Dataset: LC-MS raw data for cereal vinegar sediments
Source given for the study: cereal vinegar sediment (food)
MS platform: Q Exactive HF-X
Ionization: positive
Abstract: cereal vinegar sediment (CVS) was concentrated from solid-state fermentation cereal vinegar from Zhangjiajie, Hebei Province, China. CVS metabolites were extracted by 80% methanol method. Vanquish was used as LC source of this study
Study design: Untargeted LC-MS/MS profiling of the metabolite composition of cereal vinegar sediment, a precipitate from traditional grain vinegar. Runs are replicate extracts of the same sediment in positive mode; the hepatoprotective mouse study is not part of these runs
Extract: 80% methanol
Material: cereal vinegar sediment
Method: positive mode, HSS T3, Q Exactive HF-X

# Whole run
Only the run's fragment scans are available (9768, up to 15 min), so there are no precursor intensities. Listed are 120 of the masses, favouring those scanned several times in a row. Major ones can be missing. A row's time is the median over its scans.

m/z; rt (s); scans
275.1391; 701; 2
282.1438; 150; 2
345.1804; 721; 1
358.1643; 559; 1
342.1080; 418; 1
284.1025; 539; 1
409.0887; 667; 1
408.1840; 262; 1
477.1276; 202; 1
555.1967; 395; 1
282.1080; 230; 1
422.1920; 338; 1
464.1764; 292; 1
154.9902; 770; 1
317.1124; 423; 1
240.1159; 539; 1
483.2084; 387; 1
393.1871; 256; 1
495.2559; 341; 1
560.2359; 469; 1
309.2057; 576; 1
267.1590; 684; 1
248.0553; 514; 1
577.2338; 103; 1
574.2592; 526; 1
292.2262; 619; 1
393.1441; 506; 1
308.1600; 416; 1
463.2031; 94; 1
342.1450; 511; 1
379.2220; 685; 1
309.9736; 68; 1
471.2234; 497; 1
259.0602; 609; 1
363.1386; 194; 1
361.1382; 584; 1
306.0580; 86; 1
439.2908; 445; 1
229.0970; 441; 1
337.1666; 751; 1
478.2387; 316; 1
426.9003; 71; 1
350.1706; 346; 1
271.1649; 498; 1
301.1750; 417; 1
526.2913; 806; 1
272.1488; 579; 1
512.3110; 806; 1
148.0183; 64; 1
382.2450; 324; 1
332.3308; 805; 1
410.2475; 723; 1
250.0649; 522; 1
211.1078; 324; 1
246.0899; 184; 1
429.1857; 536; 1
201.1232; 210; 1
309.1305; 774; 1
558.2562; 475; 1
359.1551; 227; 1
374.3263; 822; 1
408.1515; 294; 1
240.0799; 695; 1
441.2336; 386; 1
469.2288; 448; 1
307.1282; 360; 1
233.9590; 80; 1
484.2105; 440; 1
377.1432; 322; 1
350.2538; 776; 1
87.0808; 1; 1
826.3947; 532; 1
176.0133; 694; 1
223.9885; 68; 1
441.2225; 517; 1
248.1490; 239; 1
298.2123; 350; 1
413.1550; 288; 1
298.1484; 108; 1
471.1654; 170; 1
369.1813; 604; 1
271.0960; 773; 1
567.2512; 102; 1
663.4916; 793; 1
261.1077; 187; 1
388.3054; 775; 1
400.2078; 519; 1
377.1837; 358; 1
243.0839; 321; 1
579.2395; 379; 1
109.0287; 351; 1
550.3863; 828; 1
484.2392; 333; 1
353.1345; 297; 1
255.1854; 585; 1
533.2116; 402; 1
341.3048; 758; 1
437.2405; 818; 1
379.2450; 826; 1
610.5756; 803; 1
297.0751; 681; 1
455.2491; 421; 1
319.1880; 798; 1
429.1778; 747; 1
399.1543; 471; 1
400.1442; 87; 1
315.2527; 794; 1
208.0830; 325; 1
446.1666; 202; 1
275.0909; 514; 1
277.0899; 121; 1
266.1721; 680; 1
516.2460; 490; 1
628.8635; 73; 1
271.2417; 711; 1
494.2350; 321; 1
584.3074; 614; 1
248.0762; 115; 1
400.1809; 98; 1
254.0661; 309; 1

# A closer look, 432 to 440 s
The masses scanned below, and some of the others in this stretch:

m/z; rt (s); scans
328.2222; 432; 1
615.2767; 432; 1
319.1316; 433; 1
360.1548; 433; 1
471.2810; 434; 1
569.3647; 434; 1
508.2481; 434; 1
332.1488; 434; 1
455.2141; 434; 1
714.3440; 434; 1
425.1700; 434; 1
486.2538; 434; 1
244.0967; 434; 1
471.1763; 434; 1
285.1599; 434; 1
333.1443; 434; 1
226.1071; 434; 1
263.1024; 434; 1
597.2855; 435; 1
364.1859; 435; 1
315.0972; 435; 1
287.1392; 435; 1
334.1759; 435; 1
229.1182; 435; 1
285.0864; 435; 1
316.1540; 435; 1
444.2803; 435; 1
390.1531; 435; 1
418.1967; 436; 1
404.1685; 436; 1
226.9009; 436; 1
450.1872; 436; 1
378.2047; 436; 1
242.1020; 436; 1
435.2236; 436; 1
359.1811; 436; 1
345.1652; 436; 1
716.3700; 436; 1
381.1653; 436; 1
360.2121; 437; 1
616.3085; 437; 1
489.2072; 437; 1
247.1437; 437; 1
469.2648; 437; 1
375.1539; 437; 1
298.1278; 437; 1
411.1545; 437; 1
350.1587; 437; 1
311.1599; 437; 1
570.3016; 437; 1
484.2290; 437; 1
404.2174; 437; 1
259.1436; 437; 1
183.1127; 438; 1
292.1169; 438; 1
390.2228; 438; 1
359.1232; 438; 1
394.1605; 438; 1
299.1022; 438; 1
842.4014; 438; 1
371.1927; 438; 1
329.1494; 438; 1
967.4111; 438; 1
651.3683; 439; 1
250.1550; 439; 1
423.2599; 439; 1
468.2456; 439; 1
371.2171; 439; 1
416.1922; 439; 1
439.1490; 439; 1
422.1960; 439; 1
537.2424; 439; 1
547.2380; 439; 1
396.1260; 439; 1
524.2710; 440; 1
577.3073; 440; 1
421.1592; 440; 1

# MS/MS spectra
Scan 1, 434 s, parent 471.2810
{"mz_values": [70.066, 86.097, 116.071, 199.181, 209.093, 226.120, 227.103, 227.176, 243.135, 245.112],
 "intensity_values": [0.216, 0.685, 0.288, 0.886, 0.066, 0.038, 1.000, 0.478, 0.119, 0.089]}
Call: Ion formula C22H39N4O7+; adduct and structure open.
Peak assignments: 243.135 = C11H19N2O4+; 227.176 = C12H23N2O2+; 227.103 = C10H15N2O4+; 209.093 = C10H13N2O3+; 199.181 = C11H23N2O+; 116.071 = C5H10NO2+; 86.097 = C5H12N+; 70.066 = C4H8N+

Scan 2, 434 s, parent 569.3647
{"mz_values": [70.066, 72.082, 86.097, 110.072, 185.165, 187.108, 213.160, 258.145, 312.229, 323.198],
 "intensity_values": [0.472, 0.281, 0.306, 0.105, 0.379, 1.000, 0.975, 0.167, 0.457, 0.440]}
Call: Ion C27H49N6O7+, likely [M+H]+ of C27H48N6O7; structure open.
Peak assignments: 323.198 = C17H27N2O4+; 312.229 = C16H30N3O3+; 258.145 = C11H20N3O4+; 213.160 = C11H21N2O2+; 187.108 = C8H15N2O3+; 185.165 = C10H21N2O+; 110.072 = C5H8N3+; 86.097 = C5H12N+; 72.082 = C4H10N+; 70.066 = C4H8N+

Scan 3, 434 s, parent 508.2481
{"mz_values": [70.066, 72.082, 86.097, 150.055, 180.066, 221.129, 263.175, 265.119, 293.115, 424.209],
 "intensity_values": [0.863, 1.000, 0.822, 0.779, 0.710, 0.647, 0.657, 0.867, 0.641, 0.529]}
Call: Fragments with one fitting formula: 86.097 C5H12N+, 70.066 C4H8N+.

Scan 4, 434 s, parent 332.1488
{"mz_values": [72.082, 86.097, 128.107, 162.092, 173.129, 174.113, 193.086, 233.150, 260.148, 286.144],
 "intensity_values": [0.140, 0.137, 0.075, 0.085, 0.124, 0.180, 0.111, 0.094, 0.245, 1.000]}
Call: Ion C18H22NO5+, likely [M+H]+ of C18H21NO5; structure open.
Peak assignments: 286.144 = C17H20NO3+; 193.086 = C11H13O3+; 174.113 = C8H16NO3+; 162.092 = C10H12NO+; 128.107 = C7H14NO+; 86.097 = C5H12N+; 72.082 = C4H10N+

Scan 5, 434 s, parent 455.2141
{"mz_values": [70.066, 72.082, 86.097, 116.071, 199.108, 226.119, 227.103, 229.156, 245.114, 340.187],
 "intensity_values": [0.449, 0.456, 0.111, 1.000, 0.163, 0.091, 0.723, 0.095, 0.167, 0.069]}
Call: Ion formula probably C20H31N4O8+.
Peak assignments: 245.114 = C10H17N2O5+; 229.156 = C11H21N2O3+; 227.103 = C10H15N2O4+; 226.119 = C10H16N3O3+; 199.108 = C9H15N2O3+; 116.071 = C5H10NO2+; 86.097 = C5H12N+; 72.082 = C4H10N+; 70.066 = C4H8N+

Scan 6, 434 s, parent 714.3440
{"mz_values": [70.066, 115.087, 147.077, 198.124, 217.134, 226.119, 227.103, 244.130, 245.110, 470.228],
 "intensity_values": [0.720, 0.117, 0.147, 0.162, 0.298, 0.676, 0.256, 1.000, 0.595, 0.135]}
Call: Fragments with one fitting formula: 147.077 C5H11N2O3+, 115.087 C5H11N2O+, 70.066 C4H8N+.

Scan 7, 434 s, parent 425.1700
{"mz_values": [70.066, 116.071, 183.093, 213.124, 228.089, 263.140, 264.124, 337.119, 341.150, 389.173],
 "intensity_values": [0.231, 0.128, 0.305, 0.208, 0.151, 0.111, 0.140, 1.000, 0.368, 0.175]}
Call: Formula candidates: C23H25N2O6+ 0.72. If right, neutral C23H24N2O6, [M+H]+. Assuming C23H25N2O6+: fragment formulas: 341.150 C19H21N2O4+, 337.119 C19H17N2O4+, 264.124 C14H18NO4+, 263.140 C14H19N2O3+, 213.124 C10H17N2O3+, 183.093 C12H11N2+, 116.071 C5H10NO2+, 70.066 C4H8N+.

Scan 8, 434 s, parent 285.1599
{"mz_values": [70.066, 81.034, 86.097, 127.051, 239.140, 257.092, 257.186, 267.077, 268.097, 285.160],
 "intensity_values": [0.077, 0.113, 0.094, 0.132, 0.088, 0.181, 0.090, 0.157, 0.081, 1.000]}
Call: Fragments with one fitting formula: 127.051 C5H7N2O2+, 86.097 C5H12N+, 81.034 C5H5O+, 70.066 C4H8N+.

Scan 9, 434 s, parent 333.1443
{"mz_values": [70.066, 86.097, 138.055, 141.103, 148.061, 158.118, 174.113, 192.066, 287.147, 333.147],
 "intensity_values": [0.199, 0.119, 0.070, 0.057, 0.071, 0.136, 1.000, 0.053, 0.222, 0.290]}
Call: Ion C17H21N2O5+, likely [M+H]+ of C17H20N2O5; structure open.
Peak assignments: 333.147 = precursor; 192.066 = C10H10NO3+; 174.113 = C8H16NO3+; 158.118 = C8H16NO2+; 148.061 = C5H10NO4+; 141.103 = C7H13N2O+; 138.055 = C7H8NO2+; 86.097 = C5H12N+; 70.066 = C4H8N+

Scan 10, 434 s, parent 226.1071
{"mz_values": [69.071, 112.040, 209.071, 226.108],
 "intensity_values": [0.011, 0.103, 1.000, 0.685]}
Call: Ion formula probably C11H16NO4+. This ion alone may not settle the call. Some main peaks are unassigned, so the spectrum may be mixed.

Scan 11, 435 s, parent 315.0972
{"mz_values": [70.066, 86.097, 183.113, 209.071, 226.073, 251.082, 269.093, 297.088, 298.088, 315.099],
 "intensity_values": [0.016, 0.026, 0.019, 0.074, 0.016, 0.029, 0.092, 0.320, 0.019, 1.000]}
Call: Ion formula probably C16H15N2O5+.
Peak assignments: 315.099 = precursor; 297.088 = C16H13N2O4+; 269.093 = C15H13N2O3+; 251.082 = C15H11N2O2+; 209.071 = C13H9N2O+; 70.066 = C4H8N+

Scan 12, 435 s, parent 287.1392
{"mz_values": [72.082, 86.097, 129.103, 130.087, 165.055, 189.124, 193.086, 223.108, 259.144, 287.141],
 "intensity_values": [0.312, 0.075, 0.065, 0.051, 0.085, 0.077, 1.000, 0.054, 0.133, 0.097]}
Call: Ion C16H19N2O3+, likely [M+H]+ of C16H18N2O3; structure open.
Peak assignments: 287.141 = precursor; 223.108 = C11H15N2O3+; 193.086 = C11H13O3+; 165.055 = C9H9O3+; 130.087 = C6H12NO2+; 129.103 = C6H13N2O+; 86.097 = C5H12N+; 72.082 = C4H10N+

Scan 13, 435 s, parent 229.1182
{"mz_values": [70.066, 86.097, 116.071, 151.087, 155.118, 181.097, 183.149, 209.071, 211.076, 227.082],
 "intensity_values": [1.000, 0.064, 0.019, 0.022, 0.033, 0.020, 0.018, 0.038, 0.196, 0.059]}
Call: Ion C10H17N2O4+, likely [M+H]+ of C10H16N2O4; structure open. Class: Carboxylic acids and derivatives.
Peak assignments: 86.097 = C5H12N+; 70.066 = C4H8N+

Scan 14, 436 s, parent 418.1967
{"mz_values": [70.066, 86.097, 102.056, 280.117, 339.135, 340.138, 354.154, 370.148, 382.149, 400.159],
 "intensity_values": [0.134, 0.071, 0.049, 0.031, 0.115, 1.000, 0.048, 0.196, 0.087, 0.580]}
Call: Fragments with one fitting formula: 86.097 C5H12N+, 70.066 C4H8N+.

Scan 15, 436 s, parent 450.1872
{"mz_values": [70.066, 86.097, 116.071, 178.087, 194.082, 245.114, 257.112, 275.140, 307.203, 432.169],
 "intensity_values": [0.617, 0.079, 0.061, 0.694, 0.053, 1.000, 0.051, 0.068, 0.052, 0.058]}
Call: Ion C21H28N3O8+, likely [M+H]+ of C21H27N3O8; structure open.
Peak assignments: 275.140 = C15H19N2O3+; 245.114 = C10H17N2O5+; 194.082 = C10H12NO3+; 178.087 = C10H12NO2+; 116.071 = C5H10NO2+; 86.097 = C5H12N+; 70.066 = C4H8N+

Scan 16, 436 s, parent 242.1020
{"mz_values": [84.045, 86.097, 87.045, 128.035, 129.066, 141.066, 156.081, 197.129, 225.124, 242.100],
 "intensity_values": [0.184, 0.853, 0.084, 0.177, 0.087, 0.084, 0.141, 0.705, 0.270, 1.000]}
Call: Fragments with one fitting formula: 156.081 C11H10N+, 128.035 C5H6NO3+, 87.045 C4H7O2+, 86.097 C5H12N+, 84.045 C4H6NO+.

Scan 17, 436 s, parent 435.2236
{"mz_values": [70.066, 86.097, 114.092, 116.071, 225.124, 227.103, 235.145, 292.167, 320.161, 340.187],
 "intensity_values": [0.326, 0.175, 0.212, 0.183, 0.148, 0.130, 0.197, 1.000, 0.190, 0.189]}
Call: Fragments with one fitting formula: 116.071 C5H10NO2+, 114.092 C6H12NO+, 86.097 C5H12N+, 70.066 C4H8N+. Formula candidates: C21H31N4O6+ 0.28.

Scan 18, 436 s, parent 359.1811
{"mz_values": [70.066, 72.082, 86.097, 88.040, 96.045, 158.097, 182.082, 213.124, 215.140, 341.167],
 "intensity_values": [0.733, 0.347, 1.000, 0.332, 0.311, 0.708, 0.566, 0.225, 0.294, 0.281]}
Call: Ion formula probably C16H27N2O7+. This ion alone may not settle the call.
Peak assignments: 215.140 = C10H19N2O3+; 213.124 = C10H17N2O3+; 182.082 = C9H12NO3+; 158.097 = C11H12N+; 96.045 = C5H6NO+; 88.040 = C3H6NO2+; 86.097 = C5H12N+; 72.082 = C4H10N+; 70.066 = C4H8N+

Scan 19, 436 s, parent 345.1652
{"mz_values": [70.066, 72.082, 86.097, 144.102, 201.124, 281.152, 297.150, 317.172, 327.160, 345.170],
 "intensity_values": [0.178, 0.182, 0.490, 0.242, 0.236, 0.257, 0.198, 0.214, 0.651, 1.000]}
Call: Mass differences fit CO to 317.172. Fragments with one fitting formula: 144.102 C7H14NO2+, 86.097 C5H12N+, 72.082 C4H10N+, 70.066 C4H8N+.

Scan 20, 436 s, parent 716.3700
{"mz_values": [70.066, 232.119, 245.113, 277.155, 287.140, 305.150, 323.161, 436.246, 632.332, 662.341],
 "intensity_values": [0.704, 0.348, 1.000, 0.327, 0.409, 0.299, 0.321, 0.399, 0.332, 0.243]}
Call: Mass differences fit 3 H2O to 662.341. Fragments with one fitting formula: 70.066 C4H8N+.

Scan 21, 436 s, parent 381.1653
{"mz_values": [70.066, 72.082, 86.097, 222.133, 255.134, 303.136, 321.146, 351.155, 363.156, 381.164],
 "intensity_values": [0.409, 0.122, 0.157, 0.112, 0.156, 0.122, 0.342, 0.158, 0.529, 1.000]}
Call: Mass differences fit H2O to 363.156, C2H4O2 to 321.146. Fragments with one fitting formula: 86.097 C5H12N+, 70.066 C4H8N+.

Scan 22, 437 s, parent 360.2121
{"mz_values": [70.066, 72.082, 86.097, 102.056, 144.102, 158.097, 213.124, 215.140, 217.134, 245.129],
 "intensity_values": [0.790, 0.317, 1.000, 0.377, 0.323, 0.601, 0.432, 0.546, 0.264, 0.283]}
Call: Ion formula probably C16H30N3O6+. A better scan would help confirm this.
Structure candidates for C16H29N3O6 [M+H]+, most likely first: Ile-Glu-Val, CCC(C)C(N)C(=O)NC(CCC(=O)O)C(=O)NC(C(=O)O)C(C)C, p=0.09; Leu-Glu-Val, CC(C)CC(N)C(=O)NC(CCC(=O)O)C(=O)NC(C(=O)O)C(C)C, p=0.07; Val-Glu-Ile, CCC(C)C(NC(=O)C(CCC(=O)O)NC(=O)C(N)C(C)C)C(=O)O, p=0.04; Glu-Ile-Val, CCC(C)C(NC(=O)C(N)CCC(=O)O)C(=O)NC(C(=O)O)C(C)C, p=0.03; other, p=0.77
Peak assignments: 245.129 = C14H17N2O2+; 217.134 = C13H17N2O+; 215.140 = C10H19N2O3+; 213.124 = C10H17N2O3+; 158.097 = C11H12N+; 144.102 = C7H14NO2+; 102.056 = C4H8NO2+; 86.097 = C5H12N+; 72.082 = C4H10N+; 70.066 = C4H8N+

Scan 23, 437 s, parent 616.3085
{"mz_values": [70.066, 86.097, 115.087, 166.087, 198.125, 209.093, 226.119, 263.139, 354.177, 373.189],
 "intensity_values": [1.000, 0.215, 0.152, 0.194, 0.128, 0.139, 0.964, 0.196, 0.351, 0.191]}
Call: [M+H]+ of C29H41N7O8; a weak lead is NC(=O)CCC(NC(=O)C1CCCN1)C(=O)NC(CCC(N)=O)C(=O)N1CCCC1C(=O)NC(Cc1ccccc1)C(=O)O or something close to it.
Peak assignments: 373.189 = C19H25N4O4+; 263.139 = C12H17N5O2+•; 226.119 = C10H16N3O3+; 209.093 = C10H13N2O3+; 198.125 = C9H16N3O2+; 166.087 = C9H12NO2+; 115.087 = C5H11N2O+; 86.097 = C5H12N+; 70.066 = C4H8N+

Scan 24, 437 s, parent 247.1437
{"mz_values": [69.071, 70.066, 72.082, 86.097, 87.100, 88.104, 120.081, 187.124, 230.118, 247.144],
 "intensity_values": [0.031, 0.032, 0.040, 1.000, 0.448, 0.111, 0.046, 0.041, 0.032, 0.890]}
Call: Ion formula C14H19N2O2+; adduct and structure open.
Peak assignments: 247.144 = precursor; 187.124 = C12H15N2+; 120.081 = C8H10N+; 86.097 = C5H12N+

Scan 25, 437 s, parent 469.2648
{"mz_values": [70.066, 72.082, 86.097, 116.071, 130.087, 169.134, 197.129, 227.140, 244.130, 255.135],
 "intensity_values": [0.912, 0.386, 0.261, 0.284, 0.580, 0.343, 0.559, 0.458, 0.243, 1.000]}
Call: Ion formula probably C22H37N4O7+. This ion alone may not settle the call.
Peak assignments: 255.135 = C12H19N2O4+; 244.130 = C10H18N3O4+; 227.140 = C11H19N2O3+; 197.129 = C10H17N2O2+; 169.134 = C9H17N2O+; 130.087 = C6H12NO2+; 116.071 = C5H10NO2+; 86.097 = C5H12N+; 72.082 = C4H10N+; 70.066 = C4H8N+

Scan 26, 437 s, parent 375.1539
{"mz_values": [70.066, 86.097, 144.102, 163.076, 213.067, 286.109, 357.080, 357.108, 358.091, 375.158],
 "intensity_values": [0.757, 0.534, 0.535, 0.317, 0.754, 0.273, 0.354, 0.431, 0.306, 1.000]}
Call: Fragments with one fitting formula: 144.102 C7H14NO2+, 86.097 C5H12N+, 70.066 C4H8N+.

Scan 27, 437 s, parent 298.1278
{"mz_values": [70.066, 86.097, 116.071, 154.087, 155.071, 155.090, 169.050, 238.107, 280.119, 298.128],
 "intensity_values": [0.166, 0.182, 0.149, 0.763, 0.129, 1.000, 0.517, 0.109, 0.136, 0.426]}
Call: Ion formula probably C14H20NO6+.
Peak assignments: 298.128 = precursor; 280.119 = C14H18NO5+; 238.107 = C12H16NO4+; 169.050 = C8H9O4+; 155.071 = C8H11O3+; 154.087 = C8H12NO2+; 116.071 = C5H10NO2+; 86.097 = C5H12N+; 70.066 = C4H8N+

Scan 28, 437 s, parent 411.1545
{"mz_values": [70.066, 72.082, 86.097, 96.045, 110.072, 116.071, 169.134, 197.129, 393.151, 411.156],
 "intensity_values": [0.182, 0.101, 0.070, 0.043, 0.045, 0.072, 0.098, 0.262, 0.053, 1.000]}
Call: Fragments with one fitting formula: 116.071 C5H10NO2+, 110.072 C5H8N3+, 96.045 C5H6NO+, 86.097 C5H12N+, 72.082 C4H10N+.

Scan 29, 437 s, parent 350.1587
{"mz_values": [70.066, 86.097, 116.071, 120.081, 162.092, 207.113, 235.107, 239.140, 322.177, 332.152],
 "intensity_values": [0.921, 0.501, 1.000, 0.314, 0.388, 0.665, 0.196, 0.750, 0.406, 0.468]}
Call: Fragments with one fitting formula: 162.092 C10H12NO+, 120.081 C8H10N+, 116.071 C5H10NO2+, 86.097 C5H12N+.

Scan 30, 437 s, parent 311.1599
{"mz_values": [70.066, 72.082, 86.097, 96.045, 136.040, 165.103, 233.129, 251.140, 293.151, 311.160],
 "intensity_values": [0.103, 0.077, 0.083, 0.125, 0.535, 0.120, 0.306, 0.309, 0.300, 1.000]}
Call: Ion formula probably C15H23N2O5+.
Peak assignments: 311.160 = precursor; 293.151 = C15H21N2O4+; 251.140 = C13H19N2O3+; 233.129 = C13H17N2O2+; 165.103 = C9H13N2O+; 136.040 = C7H6NO2+; 96.045 = C5H6NO+; 86.097 = C5H12N+; 72.082 = C4H10N+; 70.066 = C4H8N+

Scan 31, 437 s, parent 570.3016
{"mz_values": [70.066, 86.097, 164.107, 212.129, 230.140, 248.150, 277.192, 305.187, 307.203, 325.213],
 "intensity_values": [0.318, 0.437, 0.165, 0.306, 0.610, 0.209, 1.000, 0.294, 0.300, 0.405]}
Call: Fragments with one fitting formula: 164.107 C10H14NO+, 86.097 C5H12N+, 70.066 C4H8N+.

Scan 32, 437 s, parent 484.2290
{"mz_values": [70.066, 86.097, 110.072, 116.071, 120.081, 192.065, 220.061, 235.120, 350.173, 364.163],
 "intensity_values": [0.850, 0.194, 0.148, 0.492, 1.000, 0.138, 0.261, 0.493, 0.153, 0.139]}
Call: Ion formula probably C22H34N3O9+.
Peak assignments: 364.163 = C15H26NO9+; 350.173 = C17H24N3O5+; 220.061 = C11H10NO4+; 192.065 = C10H10NO3+; 120.081 = C8H10N+; 116.071 = C5H10NO2+; 110.072 = C5H8N3+; 86.097 = C5H12N+; 70.066 = C4H8N+

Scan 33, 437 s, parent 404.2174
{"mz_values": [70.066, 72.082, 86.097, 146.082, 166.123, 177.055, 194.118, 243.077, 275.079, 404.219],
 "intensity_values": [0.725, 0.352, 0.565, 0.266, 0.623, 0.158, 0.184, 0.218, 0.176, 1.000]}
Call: Ion formula probably C21H30N3O5+. A better scan would help confirm this.
Peak assignments: 404.219 = precursor; 275.079 = C14H13NO5+•; 243.077 = C13H11N2O3+; 194.118 = C11H16NO2+; 177.055 = C10H9O3+; 166.123 = C10H16NO+; 146.082 = C6H12NO3+; 86.097 = C5H12N+; 72.082 = C4H10N+; 70.066 = C4H8N+

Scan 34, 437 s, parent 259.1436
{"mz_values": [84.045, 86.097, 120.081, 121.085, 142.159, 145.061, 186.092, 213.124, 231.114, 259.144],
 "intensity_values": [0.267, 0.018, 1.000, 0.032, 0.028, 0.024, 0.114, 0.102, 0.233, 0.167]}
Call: Ion formula C15H19N2O2+; adduct and structure open.
Peak assignments: 259.144 = precursor; 231.114 = C13H15N2O2+; 186.092 = C12H12NO+; 120.081 = C8H10N+; 84.045 = C4H6NO+

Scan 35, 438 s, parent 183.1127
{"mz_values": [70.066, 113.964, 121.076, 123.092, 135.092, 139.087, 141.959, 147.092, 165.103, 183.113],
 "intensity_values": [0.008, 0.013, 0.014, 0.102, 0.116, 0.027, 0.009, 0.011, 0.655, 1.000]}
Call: Ion formula C9H15N2O2+; adduct and structure open.
Peak assignments: 183.113 = precursor; 165.103 = C9H13N2O+; 139.087 = C7H11N2O+; 135.092 = C8H11N2+; 123.092 = C7H11N2+

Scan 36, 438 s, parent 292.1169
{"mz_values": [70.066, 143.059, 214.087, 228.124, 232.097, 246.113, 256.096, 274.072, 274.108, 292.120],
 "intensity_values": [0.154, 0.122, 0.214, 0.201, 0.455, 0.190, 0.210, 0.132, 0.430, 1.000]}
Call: Ion formula probably C15H18NO5+. A better scan would help confirm this.
Peak assignments: 292.120 = precursor; 274.108 = C15H16NO4+; 246.113 = C14H16NO3+; 232.097 = C13H14NO3+; 214.087 = C13H12NO2+; 70.066 = C4H8N+

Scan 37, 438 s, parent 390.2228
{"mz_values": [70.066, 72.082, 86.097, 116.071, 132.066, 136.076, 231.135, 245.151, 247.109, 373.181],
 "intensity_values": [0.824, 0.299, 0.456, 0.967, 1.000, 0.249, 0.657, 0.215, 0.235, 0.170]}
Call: Fragments with one fitting formula: 136.076 C8H10NO+, 132.066 C5H10NO3+, 116.071 C5H10NO2+, 86.097 C5H12N+, 72.082 C4H10N+, 70.066 C4H8N+. Formula candidates: C17H32N3O7+ 0.42.

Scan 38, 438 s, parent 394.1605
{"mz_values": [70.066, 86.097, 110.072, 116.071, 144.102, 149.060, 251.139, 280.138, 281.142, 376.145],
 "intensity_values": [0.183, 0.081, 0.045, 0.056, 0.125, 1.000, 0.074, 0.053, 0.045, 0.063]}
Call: Formula candidates: C18H24N3O7+ 0.57. If right, neutral C18H23N3O7, [M+H]+. Assuming C18H24N3O7+: assigned ions: 149.060 C9H9O2+, 144.102 C7H14NO2+, 116.071 C5H10NO2+, 110.072 C5H8N3+, 86.097 C5H12N+, 70.066 C4H8N+.

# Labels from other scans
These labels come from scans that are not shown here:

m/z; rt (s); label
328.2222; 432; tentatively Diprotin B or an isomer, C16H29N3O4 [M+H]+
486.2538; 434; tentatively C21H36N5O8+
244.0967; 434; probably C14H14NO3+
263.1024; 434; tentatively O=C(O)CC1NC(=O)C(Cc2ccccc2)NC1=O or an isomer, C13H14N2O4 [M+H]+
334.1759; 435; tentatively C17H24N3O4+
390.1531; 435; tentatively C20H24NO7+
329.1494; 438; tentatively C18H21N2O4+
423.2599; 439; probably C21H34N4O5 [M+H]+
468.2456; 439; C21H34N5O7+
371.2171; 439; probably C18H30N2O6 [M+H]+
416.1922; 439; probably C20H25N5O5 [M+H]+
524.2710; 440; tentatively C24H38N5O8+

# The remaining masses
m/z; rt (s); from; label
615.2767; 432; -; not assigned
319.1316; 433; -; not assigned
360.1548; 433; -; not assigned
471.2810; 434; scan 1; C22H39N4O7+
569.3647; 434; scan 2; probably C27H48N6O7 [M+H]+
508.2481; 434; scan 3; not assigned
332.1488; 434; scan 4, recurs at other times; probably C18H21NO5 [M+H]+ (perhaps background, or a peak's tail)
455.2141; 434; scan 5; tentatively C20H31N4O8+
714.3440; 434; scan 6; not assigned
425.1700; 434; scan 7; not assigned
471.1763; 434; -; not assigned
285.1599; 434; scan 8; not assigned
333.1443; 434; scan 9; probably C17H20N2O5 [M+H]+
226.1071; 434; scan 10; tentatively C11H16NO4+ (the spectrum may be mixed)
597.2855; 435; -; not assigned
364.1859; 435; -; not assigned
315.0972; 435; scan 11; tentatively C16H15N2O5+
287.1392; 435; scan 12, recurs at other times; probably C16H18N2O3 [M+H]+ (perhaps background, or a peak's tail)
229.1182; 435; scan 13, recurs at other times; probably C10H16N2O4 [M+H]+ (perhaps background, or a peak's tail)
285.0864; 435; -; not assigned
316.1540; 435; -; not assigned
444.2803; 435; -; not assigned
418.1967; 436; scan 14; not assigned
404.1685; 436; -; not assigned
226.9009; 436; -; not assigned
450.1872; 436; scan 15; probably C21H27N3O8 [M+H]+
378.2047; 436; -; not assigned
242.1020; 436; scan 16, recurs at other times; not assigned (perhaps background, or a peak's tail)
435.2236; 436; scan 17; not assigned
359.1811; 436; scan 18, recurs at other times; tentatively C16H27N2O7+ (perhaps background, or a peak's tail)
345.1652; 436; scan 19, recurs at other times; not assigned (perhaps background, or a peak's tail)
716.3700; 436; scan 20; not assigned
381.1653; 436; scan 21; not assigned
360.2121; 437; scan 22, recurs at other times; tentatively C16H30N3O6+ (perhaps background, or a peak's tail)
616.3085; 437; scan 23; tentatively NC(=O)CCC(NC(=O)C1CCCN1)C(=O)NC(CCC(N)=O)C(=O)N1CCCC1C(=O)NC(Cc1ccccc1)C(=O)O or an isomer, C29H41N7O8 [M+H]+
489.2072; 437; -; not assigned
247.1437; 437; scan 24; C14H19N2O2+
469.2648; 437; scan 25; tentatively C22H37N4O7+
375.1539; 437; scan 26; not assigned
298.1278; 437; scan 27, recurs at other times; tentatively C14H20NO6+ (perhaps background, or a peak's tail)
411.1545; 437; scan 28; not assigned
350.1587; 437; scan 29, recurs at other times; not assigned (perhaps background, or a peak's tail)
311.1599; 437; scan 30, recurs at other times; tentatively C15H23N2O5+ (perhaps background, or a peak's tail)
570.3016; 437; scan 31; not assigned
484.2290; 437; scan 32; tentatively C22H34N3O9+
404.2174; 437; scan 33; tentatively C21H30N3O5+
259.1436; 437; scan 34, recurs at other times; C15H19N2O2+ (perhaps background, or a peak's tail)
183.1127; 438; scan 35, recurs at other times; C9H15N2O2+ (perhaps background, or a peak's tail)
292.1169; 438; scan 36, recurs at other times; tentatively C15H18NO5+ (perhaps background, or a peak's tail)
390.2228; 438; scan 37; not assigned
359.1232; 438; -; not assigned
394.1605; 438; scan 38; not assigned
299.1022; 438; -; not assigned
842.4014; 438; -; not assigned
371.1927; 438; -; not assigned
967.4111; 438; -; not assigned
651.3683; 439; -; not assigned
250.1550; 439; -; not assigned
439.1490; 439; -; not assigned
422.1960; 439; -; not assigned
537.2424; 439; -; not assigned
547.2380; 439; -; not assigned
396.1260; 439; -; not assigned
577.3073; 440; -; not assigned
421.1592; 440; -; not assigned